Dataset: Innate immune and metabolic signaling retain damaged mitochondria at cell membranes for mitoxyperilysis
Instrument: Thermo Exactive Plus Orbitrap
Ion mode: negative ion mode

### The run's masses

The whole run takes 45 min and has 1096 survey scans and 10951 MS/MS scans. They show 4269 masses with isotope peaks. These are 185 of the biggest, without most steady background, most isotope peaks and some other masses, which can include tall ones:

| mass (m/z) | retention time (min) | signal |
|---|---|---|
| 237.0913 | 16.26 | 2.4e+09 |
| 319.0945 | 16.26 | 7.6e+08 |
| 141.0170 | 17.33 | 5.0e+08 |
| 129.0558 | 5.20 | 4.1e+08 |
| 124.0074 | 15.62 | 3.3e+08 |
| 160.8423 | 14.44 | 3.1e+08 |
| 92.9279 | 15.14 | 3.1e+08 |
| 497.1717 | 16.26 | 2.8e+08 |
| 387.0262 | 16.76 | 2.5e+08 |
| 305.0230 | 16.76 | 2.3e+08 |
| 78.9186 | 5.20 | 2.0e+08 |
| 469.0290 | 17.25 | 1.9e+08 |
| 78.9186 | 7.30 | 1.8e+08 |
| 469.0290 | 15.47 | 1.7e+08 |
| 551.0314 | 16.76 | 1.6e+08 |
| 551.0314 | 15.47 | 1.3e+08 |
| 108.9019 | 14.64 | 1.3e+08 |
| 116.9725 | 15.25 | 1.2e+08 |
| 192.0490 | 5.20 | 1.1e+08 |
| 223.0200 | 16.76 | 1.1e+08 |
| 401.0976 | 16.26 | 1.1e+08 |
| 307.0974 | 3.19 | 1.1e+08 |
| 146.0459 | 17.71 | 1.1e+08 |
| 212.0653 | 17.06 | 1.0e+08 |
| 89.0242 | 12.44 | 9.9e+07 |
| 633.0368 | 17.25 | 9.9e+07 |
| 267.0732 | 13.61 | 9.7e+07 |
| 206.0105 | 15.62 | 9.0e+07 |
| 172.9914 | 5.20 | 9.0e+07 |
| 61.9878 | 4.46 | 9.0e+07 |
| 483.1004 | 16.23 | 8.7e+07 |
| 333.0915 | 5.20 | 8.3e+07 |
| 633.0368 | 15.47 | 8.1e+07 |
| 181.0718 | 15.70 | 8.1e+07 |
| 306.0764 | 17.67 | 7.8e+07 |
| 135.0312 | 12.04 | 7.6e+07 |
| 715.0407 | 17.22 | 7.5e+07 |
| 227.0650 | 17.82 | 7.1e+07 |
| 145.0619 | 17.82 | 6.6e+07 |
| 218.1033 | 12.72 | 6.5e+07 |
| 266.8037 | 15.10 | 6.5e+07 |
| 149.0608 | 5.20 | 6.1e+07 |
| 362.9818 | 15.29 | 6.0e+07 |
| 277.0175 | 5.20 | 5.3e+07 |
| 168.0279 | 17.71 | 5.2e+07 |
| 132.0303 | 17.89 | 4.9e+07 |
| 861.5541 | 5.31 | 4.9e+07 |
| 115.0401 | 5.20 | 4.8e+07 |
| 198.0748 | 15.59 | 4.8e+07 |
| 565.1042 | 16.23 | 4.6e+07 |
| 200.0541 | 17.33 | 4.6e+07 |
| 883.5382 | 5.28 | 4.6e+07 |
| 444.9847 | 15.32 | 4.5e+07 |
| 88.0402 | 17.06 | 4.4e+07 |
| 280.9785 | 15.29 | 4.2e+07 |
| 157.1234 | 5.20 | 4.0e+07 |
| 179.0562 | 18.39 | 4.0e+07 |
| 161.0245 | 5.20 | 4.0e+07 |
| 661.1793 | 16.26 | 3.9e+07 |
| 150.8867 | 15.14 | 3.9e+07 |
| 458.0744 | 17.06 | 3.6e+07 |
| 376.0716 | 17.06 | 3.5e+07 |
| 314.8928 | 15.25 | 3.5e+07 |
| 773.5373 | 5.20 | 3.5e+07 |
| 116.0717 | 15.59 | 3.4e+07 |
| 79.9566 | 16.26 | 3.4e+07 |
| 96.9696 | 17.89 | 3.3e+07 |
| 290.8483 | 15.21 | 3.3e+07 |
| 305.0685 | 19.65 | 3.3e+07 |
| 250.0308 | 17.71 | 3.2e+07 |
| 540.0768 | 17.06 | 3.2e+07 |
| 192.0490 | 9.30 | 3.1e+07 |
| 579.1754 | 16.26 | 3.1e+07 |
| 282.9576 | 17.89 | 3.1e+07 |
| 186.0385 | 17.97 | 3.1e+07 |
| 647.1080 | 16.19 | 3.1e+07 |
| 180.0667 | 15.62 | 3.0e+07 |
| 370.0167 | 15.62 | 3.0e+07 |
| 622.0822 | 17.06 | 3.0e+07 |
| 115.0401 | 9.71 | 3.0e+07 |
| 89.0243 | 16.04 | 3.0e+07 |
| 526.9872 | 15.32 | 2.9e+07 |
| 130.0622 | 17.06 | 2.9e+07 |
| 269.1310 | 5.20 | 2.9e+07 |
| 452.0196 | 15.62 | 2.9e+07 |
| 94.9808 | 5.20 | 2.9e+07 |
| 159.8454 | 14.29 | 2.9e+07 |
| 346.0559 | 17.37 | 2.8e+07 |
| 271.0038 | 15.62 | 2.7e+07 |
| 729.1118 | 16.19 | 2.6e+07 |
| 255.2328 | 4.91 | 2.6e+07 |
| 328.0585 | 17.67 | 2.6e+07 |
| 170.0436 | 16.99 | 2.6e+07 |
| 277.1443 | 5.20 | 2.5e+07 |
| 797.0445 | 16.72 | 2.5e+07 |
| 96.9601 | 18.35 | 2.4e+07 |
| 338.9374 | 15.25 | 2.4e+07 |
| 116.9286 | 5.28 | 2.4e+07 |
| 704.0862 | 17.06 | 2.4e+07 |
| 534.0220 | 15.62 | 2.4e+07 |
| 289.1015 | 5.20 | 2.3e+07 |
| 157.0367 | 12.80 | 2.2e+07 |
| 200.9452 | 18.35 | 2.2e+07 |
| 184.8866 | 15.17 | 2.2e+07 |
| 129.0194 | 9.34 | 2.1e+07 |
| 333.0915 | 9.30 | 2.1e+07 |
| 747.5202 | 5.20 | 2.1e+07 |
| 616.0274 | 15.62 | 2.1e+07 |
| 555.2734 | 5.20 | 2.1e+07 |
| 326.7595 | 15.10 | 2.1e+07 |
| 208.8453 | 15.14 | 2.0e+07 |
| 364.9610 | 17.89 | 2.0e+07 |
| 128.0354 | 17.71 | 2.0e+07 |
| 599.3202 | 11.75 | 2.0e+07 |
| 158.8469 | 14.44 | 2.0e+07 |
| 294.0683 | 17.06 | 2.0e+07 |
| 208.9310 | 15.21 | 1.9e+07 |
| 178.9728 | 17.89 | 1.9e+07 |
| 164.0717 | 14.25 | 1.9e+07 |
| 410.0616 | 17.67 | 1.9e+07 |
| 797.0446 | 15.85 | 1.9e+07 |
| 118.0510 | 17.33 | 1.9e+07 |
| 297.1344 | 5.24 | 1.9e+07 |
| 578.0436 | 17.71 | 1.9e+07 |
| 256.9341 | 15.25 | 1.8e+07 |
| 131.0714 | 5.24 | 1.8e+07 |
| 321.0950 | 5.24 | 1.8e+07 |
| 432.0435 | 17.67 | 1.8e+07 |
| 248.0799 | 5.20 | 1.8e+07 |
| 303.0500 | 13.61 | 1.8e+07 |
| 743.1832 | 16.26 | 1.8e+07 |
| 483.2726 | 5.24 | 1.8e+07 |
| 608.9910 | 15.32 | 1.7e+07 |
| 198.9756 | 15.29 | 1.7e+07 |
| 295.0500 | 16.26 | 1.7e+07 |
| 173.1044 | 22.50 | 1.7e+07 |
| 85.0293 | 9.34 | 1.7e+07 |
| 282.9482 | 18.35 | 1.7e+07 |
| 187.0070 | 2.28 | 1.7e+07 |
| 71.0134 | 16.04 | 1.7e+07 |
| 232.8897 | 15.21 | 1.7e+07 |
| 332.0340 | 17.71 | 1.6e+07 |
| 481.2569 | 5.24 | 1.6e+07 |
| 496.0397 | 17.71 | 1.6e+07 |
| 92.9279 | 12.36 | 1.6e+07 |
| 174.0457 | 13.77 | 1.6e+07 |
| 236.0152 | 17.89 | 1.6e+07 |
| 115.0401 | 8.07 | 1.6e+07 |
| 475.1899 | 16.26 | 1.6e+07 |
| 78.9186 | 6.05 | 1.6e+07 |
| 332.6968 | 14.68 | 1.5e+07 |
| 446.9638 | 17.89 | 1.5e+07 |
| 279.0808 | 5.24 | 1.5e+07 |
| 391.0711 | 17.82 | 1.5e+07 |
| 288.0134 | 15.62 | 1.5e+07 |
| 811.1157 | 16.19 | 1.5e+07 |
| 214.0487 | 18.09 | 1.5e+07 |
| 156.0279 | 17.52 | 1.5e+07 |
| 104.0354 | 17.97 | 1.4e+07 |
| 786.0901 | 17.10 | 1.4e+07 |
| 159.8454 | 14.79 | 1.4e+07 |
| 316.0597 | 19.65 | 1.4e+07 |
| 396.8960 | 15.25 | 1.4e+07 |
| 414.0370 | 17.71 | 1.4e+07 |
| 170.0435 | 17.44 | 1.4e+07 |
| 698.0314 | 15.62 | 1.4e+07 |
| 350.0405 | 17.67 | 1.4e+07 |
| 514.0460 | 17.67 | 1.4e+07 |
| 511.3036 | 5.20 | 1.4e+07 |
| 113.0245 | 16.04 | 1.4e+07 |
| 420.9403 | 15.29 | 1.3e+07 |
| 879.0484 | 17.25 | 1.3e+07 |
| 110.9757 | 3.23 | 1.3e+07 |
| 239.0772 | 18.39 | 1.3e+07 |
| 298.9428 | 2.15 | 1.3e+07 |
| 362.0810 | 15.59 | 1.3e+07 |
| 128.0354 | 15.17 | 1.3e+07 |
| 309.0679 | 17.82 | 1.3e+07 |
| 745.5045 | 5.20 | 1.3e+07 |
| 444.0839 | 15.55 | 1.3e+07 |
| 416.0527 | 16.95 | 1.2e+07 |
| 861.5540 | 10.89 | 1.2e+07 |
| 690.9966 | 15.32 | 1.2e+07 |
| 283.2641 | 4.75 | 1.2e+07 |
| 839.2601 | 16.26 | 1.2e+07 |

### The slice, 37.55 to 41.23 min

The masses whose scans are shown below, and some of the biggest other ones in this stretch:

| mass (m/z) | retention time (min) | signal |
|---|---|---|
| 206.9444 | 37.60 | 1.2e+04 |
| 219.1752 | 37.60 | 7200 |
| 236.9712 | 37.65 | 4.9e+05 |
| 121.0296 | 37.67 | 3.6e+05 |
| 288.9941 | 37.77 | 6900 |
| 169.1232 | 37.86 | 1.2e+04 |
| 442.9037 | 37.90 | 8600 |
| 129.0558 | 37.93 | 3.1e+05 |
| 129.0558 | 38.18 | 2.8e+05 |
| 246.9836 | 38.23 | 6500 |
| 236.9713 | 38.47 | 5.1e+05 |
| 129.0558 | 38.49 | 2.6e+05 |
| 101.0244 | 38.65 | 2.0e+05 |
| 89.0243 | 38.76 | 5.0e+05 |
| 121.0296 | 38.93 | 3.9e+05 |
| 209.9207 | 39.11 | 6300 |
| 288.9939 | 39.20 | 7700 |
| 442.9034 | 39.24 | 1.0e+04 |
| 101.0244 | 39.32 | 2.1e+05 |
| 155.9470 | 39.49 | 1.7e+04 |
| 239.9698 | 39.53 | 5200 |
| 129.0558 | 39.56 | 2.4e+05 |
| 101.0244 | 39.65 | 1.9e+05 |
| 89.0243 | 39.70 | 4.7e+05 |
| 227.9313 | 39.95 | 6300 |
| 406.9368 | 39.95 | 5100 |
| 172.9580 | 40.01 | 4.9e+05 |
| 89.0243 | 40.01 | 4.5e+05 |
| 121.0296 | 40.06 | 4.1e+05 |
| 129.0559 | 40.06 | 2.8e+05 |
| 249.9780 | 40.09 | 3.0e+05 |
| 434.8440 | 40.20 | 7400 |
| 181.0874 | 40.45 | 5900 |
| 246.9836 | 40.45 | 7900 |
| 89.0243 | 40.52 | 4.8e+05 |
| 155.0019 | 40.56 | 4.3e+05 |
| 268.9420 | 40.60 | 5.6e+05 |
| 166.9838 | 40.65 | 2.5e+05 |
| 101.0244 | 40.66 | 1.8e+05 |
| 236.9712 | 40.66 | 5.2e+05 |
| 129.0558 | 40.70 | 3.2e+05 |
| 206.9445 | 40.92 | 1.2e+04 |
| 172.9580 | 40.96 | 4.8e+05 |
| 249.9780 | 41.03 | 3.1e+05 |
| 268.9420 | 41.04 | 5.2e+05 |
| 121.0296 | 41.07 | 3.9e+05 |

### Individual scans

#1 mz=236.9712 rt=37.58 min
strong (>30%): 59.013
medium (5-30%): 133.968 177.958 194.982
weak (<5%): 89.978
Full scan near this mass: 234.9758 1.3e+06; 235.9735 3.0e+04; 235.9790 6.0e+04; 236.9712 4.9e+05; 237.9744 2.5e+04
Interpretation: Small ions: 59.013 C2H3O2-. Candidate ion formulas, none certain: C6H5O8S- 0.76. Top candidate: [M-H]- of C6H6O8S.

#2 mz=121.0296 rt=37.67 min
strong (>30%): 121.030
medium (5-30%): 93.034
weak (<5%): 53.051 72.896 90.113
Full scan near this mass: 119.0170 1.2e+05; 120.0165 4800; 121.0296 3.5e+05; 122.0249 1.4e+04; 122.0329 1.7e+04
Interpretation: Likely formula C7H6O2 ([M-H]-, ion C7H5O2-). Estimated probability 0.96.
Annotated peaks: m/z 93.034 C6H5O- (CO lost); m/z 121.030 precursor

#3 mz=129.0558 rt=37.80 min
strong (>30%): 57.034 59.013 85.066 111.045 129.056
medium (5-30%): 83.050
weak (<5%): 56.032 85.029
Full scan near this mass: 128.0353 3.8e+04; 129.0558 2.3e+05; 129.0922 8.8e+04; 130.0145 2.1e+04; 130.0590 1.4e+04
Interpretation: Composition C6H9O3-; not identified further. Estimated probability 1.00.
Annotated peaks: m/z 57.034 C3H5O- (C3H4O2 lost); m/z 59.013 C2H3O2- (C4H6O lost); m/z 83.050 C5H7O- (CH2O2 lost); m/z 85.029 C4H5O2- (C2H4O lost); m/z 85.066 C5H9O- (CO2 lost); m/z 111.045 C6H7O2- (H2O lost); m/z 129.056 precursor

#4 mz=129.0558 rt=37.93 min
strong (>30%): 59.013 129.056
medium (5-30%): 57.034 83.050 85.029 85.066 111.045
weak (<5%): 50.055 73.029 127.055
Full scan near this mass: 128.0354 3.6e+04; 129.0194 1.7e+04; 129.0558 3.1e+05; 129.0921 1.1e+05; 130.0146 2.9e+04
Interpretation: Composition C6H9O3-; not identified further. Estimated probability 1.00.
Annotated peaks: m/z 57.034 C3H5O- (C3H4O2 lost); m/z 59.013 C2H3O2- (C4H6O lost); m/z 73.029 C3H5O2- (C3H4O lost); m/z 83.050 C5H7O- (CH2O2 lost); m/z 85.029 C4H5O2- (C2H4O lost); m/z 85.066 C5H9O- (CO2 lost); m/z 111.045 C6H7O2- (H2O lost); m/z 129.056 precursor

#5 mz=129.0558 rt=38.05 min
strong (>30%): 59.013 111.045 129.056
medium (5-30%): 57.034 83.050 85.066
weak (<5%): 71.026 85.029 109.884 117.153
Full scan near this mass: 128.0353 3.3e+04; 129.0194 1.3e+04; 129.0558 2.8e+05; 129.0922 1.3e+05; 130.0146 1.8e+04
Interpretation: Composition C6H9O3-; not identified further. Estimated probability 1.00.
Annotated peaks: m/z 57.034 C3H5O- (C3H4O2 lost); m/z 59.013 C2H3O2- (C4H6O lost); m/z 83.050 C5H7O- (CH2O2 lost); m/z 85.029 C4H5O2- (C2H4O lost); m/z 85.066 C5H9O- (CO2 lost); m/z 111.045 C6H7O2- (H2O lost); m/z 129.056 precursor

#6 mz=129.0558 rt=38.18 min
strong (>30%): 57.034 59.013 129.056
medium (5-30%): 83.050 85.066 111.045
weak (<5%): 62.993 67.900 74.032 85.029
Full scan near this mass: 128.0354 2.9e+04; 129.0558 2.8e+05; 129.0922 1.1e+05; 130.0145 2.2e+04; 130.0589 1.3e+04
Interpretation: Composition C6H9O3-; not identified further. Estimated probability 1.00.
Annotated peaks: m/z 57.034 C3H5O- (C3H4O2 lost); m/z 59.013 C2H3O2- (C4H6O lost); m/z 83.050 C5H7O- (CH2O2 lost); m/z 85.029 C4H5O2- (C2H4O lost); m/z 85.066 C5H9O- (CO2 lost); m/z 111.045 C6H7O2- (H2O lost); m/z 129.056 precursor

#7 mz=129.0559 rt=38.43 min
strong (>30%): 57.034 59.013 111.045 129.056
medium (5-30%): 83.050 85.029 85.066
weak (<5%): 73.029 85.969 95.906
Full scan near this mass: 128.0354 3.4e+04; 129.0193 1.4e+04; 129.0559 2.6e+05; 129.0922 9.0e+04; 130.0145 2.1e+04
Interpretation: Composition C6H9O3-; not identified further. Estimated probability 1.00.
Annotated peaks: m/z 57.034 C3H5O- (C3H4O2 lost); m/z 59.013 C2H3O2- (C4H6O lost); m/z 73.029 C3H5O2- (C3H4O lost); m/z 83.050 C5H7O- (CH2O2 lost); m/z 85.029 C4H5O2- (C2H4O lost); m/z 85.066 C5H9O- (CO2 lost); m/z 111.045 C6H7O2- (H2O lost); m/z 129.056 precursor

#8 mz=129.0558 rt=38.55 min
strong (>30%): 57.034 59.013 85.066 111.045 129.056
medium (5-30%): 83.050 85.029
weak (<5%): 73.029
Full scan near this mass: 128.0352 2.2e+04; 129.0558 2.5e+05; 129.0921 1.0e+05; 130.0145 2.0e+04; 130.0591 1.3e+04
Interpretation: Composition C6H9O3-; not identified further. Estimated probability 1.00.
Annotated peaks: m/z 57.034 C3H5O- (C3H4O2 lost); m/z 59.013 C2H3O2- (C4H6O lost); m/z 73.029 C3H5O2- (C3H4O lost); m/z 83.050 C5H7O- (CH2O2 lost); m/z 85.029 C4H5O2- (C2H4O lost); m/z 85.066 C5H9O- (CO2 lost); m/z 111.045 C6H7O2- (H2O lost); m/z 129.056 precursor

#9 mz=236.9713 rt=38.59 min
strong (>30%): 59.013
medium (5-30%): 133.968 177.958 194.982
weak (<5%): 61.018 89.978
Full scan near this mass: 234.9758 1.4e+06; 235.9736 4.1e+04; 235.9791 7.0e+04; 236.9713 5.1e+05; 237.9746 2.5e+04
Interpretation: Small ions: 59.013 C2H3O2-. Candidate ion formulas, none certain: C6H5O8S- 0.86. Top candidate: [M-H]- of C6H6O8S.

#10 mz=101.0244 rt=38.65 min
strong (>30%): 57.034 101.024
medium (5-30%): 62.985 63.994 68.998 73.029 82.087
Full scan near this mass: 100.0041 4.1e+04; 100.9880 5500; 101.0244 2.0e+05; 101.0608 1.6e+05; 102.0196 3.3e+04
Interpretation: Composition C4H5O3-; not identified further. Estimated probability 1.00.
Annotated peaks: m/z 57.034 C3H5O- (CO2 lost); m/z 68.998 C3HO2- (CH4O lost); m/z 73.029 C3H5O2- (CO lost); m/z 101.024 precursor

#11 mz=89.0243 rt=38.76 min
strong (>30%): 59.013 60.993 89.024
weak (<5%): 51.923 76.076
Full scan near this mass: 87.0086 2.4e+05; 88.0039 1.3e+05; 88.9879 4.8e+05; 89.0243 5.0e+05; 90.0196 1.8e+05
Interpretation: Likely formula C3H6O3 ([M-H]-, ion C3H5O3-). Estimated probability 0.89.
Annotated peaks: m/z 59.013 C2H3O2- (CH2O lost); m/z 60.993 CHO3- (C2H4 lost); m/z 89.024 precursor
Structure candidates for C3H6O3 [M-H]-, most likely first: 3-hydroxypropionic acid, O=C(O)CCO, p=49%; Dihydroxyacetone, O=C(CO)CO, p=14%; oxetane-2,2-diol, OC1(O)CCO1, p=3%; something else, p=34%

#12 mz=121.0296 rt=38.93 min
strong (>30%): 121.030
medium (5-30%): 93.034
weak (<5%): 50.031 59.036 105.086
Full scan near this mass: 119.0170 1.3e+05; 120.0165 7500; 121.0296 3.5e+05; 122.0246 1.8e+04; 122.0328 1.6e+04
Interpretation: Likely formula C7H6O2 ([M-H]-, ion C7H5O2-). Estimated probability 0.86.
Annotated peaks: m/z 93.034 C6H5O- (CO lost); m/z 121.030 precursor

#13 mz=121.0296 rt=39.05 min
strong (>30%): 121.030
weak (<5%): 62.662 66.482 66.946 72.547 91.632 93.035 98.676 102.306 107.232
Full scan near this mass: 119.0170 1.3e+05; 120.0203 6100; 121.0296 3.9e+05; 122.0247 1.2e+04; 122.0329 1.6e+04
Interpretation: Composition C7H5O2-; not identified further. A better scan would help confirm this.

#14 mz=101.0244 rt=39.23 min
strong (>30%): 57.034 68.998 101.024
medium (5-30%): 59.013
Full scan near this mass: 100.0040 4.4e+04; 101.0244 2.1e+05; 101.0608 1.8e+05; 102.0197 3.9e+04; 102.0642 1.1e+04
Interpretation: Composition C4H5O3-; not identified further. Estimated probability 0.98.
Annotated peaks: m/z 57.034 C3H5O- (CO2 lost); m/z 59.013 C2H3O2- (C2H2O lost); m/z 68.998 C3HO2- (CH4O lost); m/z 101.024 precursor

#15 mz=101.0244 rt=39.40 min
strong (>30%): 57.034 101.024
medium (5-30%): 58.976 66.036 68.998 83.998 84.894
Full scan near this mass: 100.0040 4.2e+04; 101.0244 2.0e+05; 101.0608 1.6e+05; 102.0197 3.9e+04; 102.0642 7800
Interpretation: Composition C4H5O3-; not identified further. Estimated probability 1.00.
Annotated peaks: m/z 57.034 C3H5O- (CO2 lost); m/z 68.998 C3HO2- (CH4O lost); m/z 101.024 precursor

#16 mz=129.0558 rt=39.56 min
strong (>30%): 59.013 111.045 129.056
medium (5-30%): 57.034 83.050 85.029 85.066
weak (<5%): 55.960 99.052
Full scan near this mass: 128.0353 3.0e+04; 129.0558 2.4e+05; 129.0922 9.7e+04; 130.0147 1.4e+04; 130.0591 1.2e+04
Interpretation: Composition C6H9O3-; not identified further. Estimated probability 1.00.
Annotated peaks: m/z 57.034 C3H5O- (C3H4O2 lost); m/z 59.013 C2H3O2- (C4H6O lost); m/z 83.050 C5H7O- (CH2O2 lost); m/z 85.029 C4H5O2- (C2H4O lost); m/z 85.066 C5H9O- (CO2 lost); m/z 111.045 C6H7O2- (H2O lost); m/z 129.056 precursor

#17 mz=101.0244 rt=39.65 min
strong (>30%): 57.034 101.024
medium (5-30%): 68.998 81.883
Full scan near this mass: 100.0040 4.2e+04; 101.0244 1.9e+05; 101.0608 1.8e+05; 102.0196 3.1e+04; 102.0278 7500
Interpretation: Composition C4H5O3-; not identified further. Estimated probability 1.00.
Annotated peaks: m/z 57.034 C3H5O- (CO2 lost); m/z 68.998 C3HO2- (CH4O lost); m/z 101.024 precursor

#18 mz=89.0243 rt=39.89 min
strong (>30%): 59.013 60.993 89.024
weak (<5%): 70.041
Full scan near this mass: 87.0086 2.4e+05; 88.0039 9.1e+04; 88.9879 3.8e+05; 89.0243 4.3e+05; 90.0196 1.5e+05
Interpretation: Likely formula C3H6O3 ([M-H]-, ion C3H5O3-). A better scan would help confirm this. Estimated probability 0.84.
Annotated peaks: m/z 59.013 C2H3O2- (CH2O lost); m/z 60.993 CHO3- (C2H4 lost); m/z 89.024 precursor
Structure candidates for C3H6O3 [M-H]-, most likely first: Methoxyacetic acid, COCC(=O)O, p=29%; oxetane-2,2-diol, OC1(O)CCO1, p=9%; 2-methyloxirane-2,3-diol, CC1(O)OC1O, p=8%; something else, p=54%

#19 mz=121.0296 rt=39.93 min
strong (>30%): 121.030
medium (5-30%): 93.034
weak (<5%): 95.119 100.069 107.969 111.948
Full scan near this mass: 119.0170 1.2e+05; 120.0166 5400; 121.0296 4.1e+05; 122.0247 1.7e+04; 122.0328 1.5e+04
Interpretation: Likely formula C7H6O2 ([M-H]-, ion C7H5O2-). Estimated probability 0.94.
Annotated peaks: m/z 93.034 C6H5O- (CO lost); m/z 121.030 precursor
Structure candidates for C7H6O2 [M-H]-, most likely first: 3-Hydroxybenzaldehyde, O=Cc1cccc(O)c1, p=34%; 2-hydroxy-4-methylidenecyclohexa-2,5-dien-1-one, C=C1C=CC(=O)C(O)=C1, p=5%; 2-Hydroxybenzaldehyde, O=Cc1ccccc1O, p=3%; something else, p=58%

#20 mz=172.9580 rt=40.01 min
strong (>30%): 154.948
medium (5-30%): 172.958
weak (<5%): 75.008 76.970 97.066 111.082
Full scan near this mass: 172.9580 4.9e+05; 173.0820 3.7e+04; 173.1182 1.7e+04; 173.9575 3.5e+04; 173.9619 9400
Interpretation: Likely inorganic or metal-containing ion. Estimated probability 0.80.

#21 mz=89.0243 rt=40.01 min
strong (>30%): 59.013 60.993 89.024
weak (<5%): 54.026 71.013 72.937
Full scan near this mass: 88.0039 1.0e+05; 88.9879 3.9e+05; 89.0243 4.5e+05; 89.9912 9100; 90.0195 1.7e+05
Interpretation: Likely formula C3H6O3 ([M-H]-, ion C3H5O3-). Estimated probability 0.89.
Annotated peaks: m/z 59.013 C2H3O2- (CH2O lost); m/z 60.993 CHO3- (C2H4 lost); m/z 71.013 C3H3O2- (H2O lost); m/z 89.024 precursor
Structure candidates for C3H6O3 [M-H]-, most likely first: 3-hydroxypropionic acid, O=C(O)CCO, p=49%; Dihydroxyacetone, O=C(CO)CO, p=14%; oxetane-2,2-diol, OC1(O)CCO1, p=3%; something else, p=34%

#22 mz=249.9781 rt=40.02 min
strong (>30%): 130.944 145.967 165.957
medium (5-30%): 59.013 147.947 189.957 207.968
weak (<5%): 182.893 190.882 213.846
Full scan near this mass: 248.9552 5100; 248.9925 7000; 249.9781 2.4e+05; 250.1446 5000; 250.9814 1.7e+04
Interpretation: Likely inorganic or metal-containing ion. Estimated probability 0.80.

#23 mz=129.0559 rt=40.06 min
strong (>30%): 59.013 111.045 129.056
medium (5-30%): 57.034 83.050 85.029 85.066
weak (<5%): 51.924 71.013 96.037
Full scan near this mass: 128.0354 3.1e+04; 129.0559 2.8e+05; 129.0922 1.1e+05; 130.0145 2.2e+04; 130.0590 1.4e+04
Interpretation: Composition C6H9O3-; not identified further. Estimated probability 1.00.
Annotated peaks: m/z 57.034 C3H5O- (C3H4O2 lost); m/z 59.013 C2H3O2- (C4H6O lost); m/z 71.013 C3H3O2- (C3H6O lost); m/z 83.050 C5H7O- (CH2O2 lost); m/z 85.029 C4H5O2- (C2H4O lost); m/z 85.066 C5H9O- (CO2 lost); m/z 111.045 C6H7O2- (H2O lost); m/z 129.056 precursor

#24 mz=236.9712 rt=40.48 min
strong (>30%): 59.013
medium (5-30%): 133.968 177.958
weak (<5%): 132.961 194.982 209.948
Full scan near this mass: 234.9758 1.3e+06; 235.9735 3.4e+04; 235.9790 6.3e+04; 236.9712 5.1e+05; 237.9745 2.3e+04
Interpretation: Ion C6H5O8S-; neutral C6H6O8S, RDBE 4; structure open.
Annotated peaks: m/z 59.013 C2H3O2-

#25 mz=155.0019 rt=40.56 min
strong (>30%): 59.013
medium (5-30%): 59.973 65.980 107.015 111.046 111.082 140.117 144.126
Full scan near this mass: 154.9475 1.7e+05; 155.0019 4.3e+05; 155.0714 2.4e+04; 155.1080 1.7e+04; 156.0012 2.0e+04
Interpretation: No confident match or formula.

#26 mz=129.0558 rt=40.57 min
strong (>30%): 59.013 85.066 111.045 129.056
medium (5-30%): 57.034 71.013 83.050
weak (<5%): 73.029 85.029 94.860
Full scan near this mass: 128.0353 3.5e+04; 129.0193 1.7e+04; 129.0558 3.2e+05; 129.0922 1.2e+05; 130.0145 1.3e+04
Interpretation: Composition C6H9O3-; not identified further. Estimated probability 1.00.
Annotated peaks: m/z 57.034 C3H5O- (C3H4O2 lost); m/z 59.013 C2H3O2- (C4H6O lost); m/z 71.013 C3H3O2- (C3H6O lost); m/z 73.029 C3H5O2- (C3H4O lost); m/z 83.050 C5H7O- (CH2O2 lost); m/z 85.029 C4H5O2- (C2H4O lost); m/z 85.066 C5H9O- (CO2 lost); m/z 111.045 C6H7O2- (H2O lost); m/z 129.056 precursor

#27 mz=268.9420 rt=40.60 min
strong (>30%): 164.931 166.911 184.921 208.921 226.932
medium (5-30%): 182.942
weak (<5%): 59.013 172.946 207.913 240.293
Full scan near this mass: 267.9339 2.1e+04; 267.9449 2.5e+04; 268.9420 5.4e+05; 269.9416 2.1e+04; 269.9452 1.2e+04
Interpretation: Likely inorganic or metal-containing ion. Estimated probability 0.80.

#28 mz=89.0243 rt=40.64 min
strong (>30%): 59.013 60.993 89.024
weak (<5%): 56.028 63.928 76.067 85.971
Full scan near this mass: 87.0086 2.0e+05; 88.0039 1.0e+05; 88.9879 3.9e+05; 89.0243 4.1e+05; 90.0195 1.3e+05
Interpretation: Likely formula C3H6O3 ([M-H]-, ion C3H5O3-). A better scan would help confirm this. Estimated probability 0.83.
Annotated peaks: m/z 59.013 C2H3O2- (CH2O lost); m/z 60.993 CHO3- (C2H4 lost); m/z 89.024 precursor
Structure candidates for C3H6O3 [M-H]-, most likely first: 3-hydroxypropionic acid, O=C(O)CCO, p=44%; Dihydroxyacetone, O=C(CO)CO, p=12%; oxetane-2,2-diol, OC1(O)CCO1, p=3%; something else, p=41%

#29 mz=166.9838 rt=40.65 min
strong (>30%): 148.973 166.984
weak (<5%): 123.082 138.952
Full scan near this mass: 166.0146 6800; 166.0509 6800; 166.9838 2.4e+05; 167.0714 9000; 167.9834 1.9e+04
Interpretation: Reads as iron adduct ion (FeC3H11O2S-). A better scan would help confirm this. Estimated probability 0.80.

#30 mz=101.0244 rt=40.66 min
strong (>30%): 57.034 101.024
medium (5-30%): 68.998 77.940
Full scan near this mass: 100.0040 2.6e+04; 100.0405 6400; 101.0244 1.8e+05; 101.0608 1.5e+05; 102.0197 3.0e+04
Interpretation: Composition C4H5O3-; not identified further. Estimated probability 1.00.
Annotated peaks: m/z 57.034 C3H5O- (CO2 lost); m/z 68.998 C3HO2- (CH4O lost); m/z 101.024 precursor

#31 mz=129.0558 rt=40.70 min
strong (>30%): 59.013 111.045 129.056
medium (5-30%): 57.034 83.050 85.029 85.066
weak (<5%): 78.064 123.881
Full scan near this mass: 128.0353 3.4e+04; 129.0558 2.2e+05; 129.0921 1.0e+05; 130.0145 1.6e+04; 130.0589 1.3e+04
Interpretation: Composition C6H9O3-; not identified further. Estimated probability 1.00.
Annotated peaks: m/z 57.034 C3H5O- (C3H4O2 lost); m/z 59.013 C2H3O2- (C4H6O lost); m/z 83.050 C5H7O- (CH2O2 lost); m/z 85.029 C4H5O2- (C2H4O lost); m/z 85.066 C5H9O- (CO2 lost); m/z 111.045 C6H7O2- (H2O lost); m/z 129.056 precursor

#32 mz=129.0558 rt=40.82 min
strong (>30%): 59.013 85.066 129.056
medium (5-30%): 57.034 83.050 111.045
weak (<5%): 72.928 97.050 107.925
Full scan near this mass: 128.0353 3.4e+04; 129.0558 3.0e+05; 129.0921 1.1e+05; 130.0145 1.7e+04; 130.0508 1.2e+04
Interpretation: Composition C6H9O3-; not identified further. Estimated probability 1.00.
Annotated peaks: m/z 57.034 C3H5O- (C3H4O2 lost); m/z 59.013 C2H3O2- (C4H6O lost); m/z 83.050 C5H7O- (CH2O2 lost); m/z 85.066 C5H9O- (CO2 lost); m/z 111.045 C6H7O2- (H2O lost); m/z 129.056 precursor

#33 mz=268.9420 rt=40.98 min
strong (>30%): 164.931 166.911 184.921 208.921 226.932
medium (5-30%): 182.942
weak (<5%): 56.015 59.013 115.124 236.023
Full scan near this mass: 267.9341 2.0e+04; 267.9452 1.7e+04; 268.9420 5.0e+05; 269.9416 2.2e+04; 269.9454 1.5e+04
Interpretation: Likely inorganic or metal-containing ion. Estimated probability 0.80.

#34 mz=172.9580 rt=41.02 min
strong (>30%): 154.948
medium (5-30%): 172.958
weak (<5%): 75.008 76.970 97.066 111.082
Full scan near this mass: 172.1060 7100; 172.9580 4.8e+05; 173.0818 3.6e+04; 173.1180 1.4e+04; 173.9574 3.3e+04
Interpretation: Likely inorganic or metal-containing ion. Estimated probability 0.80.

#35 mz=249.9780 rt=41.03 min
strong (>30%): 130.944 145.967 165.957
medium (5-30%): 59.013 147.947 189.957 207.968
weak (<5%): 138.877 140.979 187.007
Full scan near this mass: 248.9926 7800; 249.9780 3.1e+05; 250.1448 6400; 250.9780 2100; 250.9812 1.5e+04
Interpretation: Likely inorganic or metal-containing ion. Estimated probability 0.80.

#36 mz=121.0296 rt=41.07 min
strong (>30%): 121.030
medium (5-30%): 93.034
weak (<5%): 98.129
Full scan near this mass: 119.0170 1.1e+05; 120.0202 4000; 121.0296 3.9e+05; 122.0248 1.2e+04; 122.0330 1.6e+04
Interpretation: Likely formula C7H6O2 ([M-H]-, ion C7H5O2-). A better scan would help confirm this. Estimated probability 0.90.
Annotated peaks: m/z 93.034 C6H5O- (CO lost); m/z 121.030 precursor
Structure candidates for C7H6O2 [M-H]-, most likely first: 3-Hydroxybenzaldehyde, O=Cc1cccc(O)c1, p=28%; 2-hydroxy-4-methylidenecyclohexa-2,5-dien-1-one, C=C1C=CC(=O)C(O)=C1, p=6%; 2-Hydroxybenzaldehyde, O=Cc1ccccc1O, p=4%; something else, p=62%

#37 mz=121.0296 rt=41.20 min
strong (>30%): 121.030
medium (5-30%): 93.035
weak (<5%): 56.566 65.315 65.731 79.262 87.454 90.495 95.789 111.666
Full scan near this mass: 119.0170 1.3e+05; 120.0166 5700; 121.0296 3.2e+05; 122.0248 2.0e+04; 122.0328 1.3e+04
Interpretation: Composition C7H5O2-; not identified further. A better scan would help confirm this.

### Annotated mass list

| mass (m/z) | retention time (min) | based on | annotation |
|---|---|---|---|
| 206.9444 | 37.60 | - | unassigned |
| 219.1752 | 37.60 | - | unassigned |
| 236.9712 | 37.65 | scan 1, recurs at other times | unassigned (perhaps background, or a peak's tail) |
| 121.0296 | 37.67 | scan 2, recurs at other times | probably C7H6O2 [M-H]- (perhaps background, or a peak's tail) |
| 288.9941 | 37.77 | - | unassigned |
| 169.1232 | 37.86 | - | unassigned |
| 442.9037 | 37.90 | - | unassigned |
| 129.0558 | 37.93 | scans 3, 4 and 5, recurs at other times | C6H9O3- (perhaps background, or a peak's tail) |
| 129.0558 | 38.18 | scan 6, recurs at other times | C6H9O3- (perhaps background, or a peak's tail) |
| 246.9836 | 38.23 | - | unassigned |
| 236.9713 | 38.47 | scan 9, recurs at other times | unassigned (perhaps background, or a peak's tail) |
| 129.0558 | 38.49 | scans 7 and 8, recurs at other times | C6H9O3- (perhaps background, or a peak's tail) |
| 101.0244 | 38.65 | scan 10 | C4H5O3- |
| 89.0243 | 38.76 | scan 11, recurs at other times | probably C3H6O3 [M-H]- (perhaps background, or a peak's tail) |
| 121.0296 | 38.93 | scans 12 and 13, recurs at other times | probably C7H6O2 [M-H]- (perhaps background, or a peak's tail) |
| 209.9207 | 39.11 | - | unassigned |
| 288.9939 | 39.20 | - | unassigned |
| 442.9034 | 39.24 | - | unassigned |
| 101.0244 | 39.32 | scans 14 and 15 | C4H5O3- |
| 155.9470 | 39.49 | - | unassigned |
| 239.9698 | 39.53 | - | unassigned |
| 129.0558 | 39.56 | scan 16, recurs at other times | C6H9O3- (perhaps background, or a peak's tail) |
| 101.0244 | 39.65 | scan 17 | C4H5O3- |
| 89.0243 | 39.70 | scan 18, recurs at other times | probably C3H6O3 [M-H]- (perhaps background, or a peak's tail) |
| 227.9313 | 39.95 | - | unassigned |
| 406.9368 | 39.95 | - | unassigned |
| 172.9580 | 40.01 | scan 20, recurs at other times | probably an inorganic or metal-containing ion (perhaps background, or a peak's tail) |
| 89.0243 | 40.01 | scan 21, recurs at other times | probably C3H6O3 [M-H]- (perhaps background, or a peak's tail) |
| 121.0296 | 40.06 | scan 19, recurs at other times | probably C7H6O2 [M-H]- (perhaps background, or a peak's tail) |
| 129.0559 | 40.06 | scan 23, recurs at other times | C6H9O3- (perhaps background, or a peak's tail) |
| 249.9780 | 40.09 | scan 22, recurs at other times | probably an inorganic or metal-containing ion (perhaps background, or a peak's tail) |
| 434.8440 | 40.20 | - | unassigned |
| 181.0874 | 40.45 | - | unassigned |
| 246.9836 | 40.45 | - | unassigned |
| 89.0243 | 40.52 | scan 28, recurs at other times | probably C3H6O3 [M-H]- (perhaps background, or a peak's tail) |
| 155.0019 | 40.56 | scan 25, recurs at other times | unassigned (perhaps background, or a peak's tail) |
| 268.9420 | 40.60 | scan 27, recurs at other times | probably an inorganic or metal-containing ion (perhaps background, or a peak's tail) |
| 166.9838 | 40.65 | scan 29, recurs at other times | probably an iron adduct ion (perhaps background, or a peak's tail) |
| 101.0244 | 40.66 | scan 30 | C4H5O3- |
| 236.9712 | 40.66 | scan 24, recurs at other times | C6H5O8S- (perhaps background, or a peak's tail) |
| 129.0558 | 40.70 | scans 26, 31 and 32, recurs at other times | C6H9O3- (perhaps background, or a peak's tail) |
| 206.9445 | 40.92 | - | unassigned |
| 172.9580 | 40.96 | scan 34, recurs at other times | probably an inorganic or metal-containing ion (perhaps background, or a peak's tail) |
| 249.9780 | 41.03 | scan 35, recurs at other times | probably an inorganic or metal-containing ion (perhaps background, or a peak's tail) |
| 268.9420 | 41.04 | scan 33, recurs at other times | probably an inorganic or metal-containing ion (perhaps background, or a peak's tail) |
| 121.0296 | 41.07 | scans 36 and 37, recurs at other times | probably C7H6O2 [M-H]- (perhaps background, or a peak's tail) |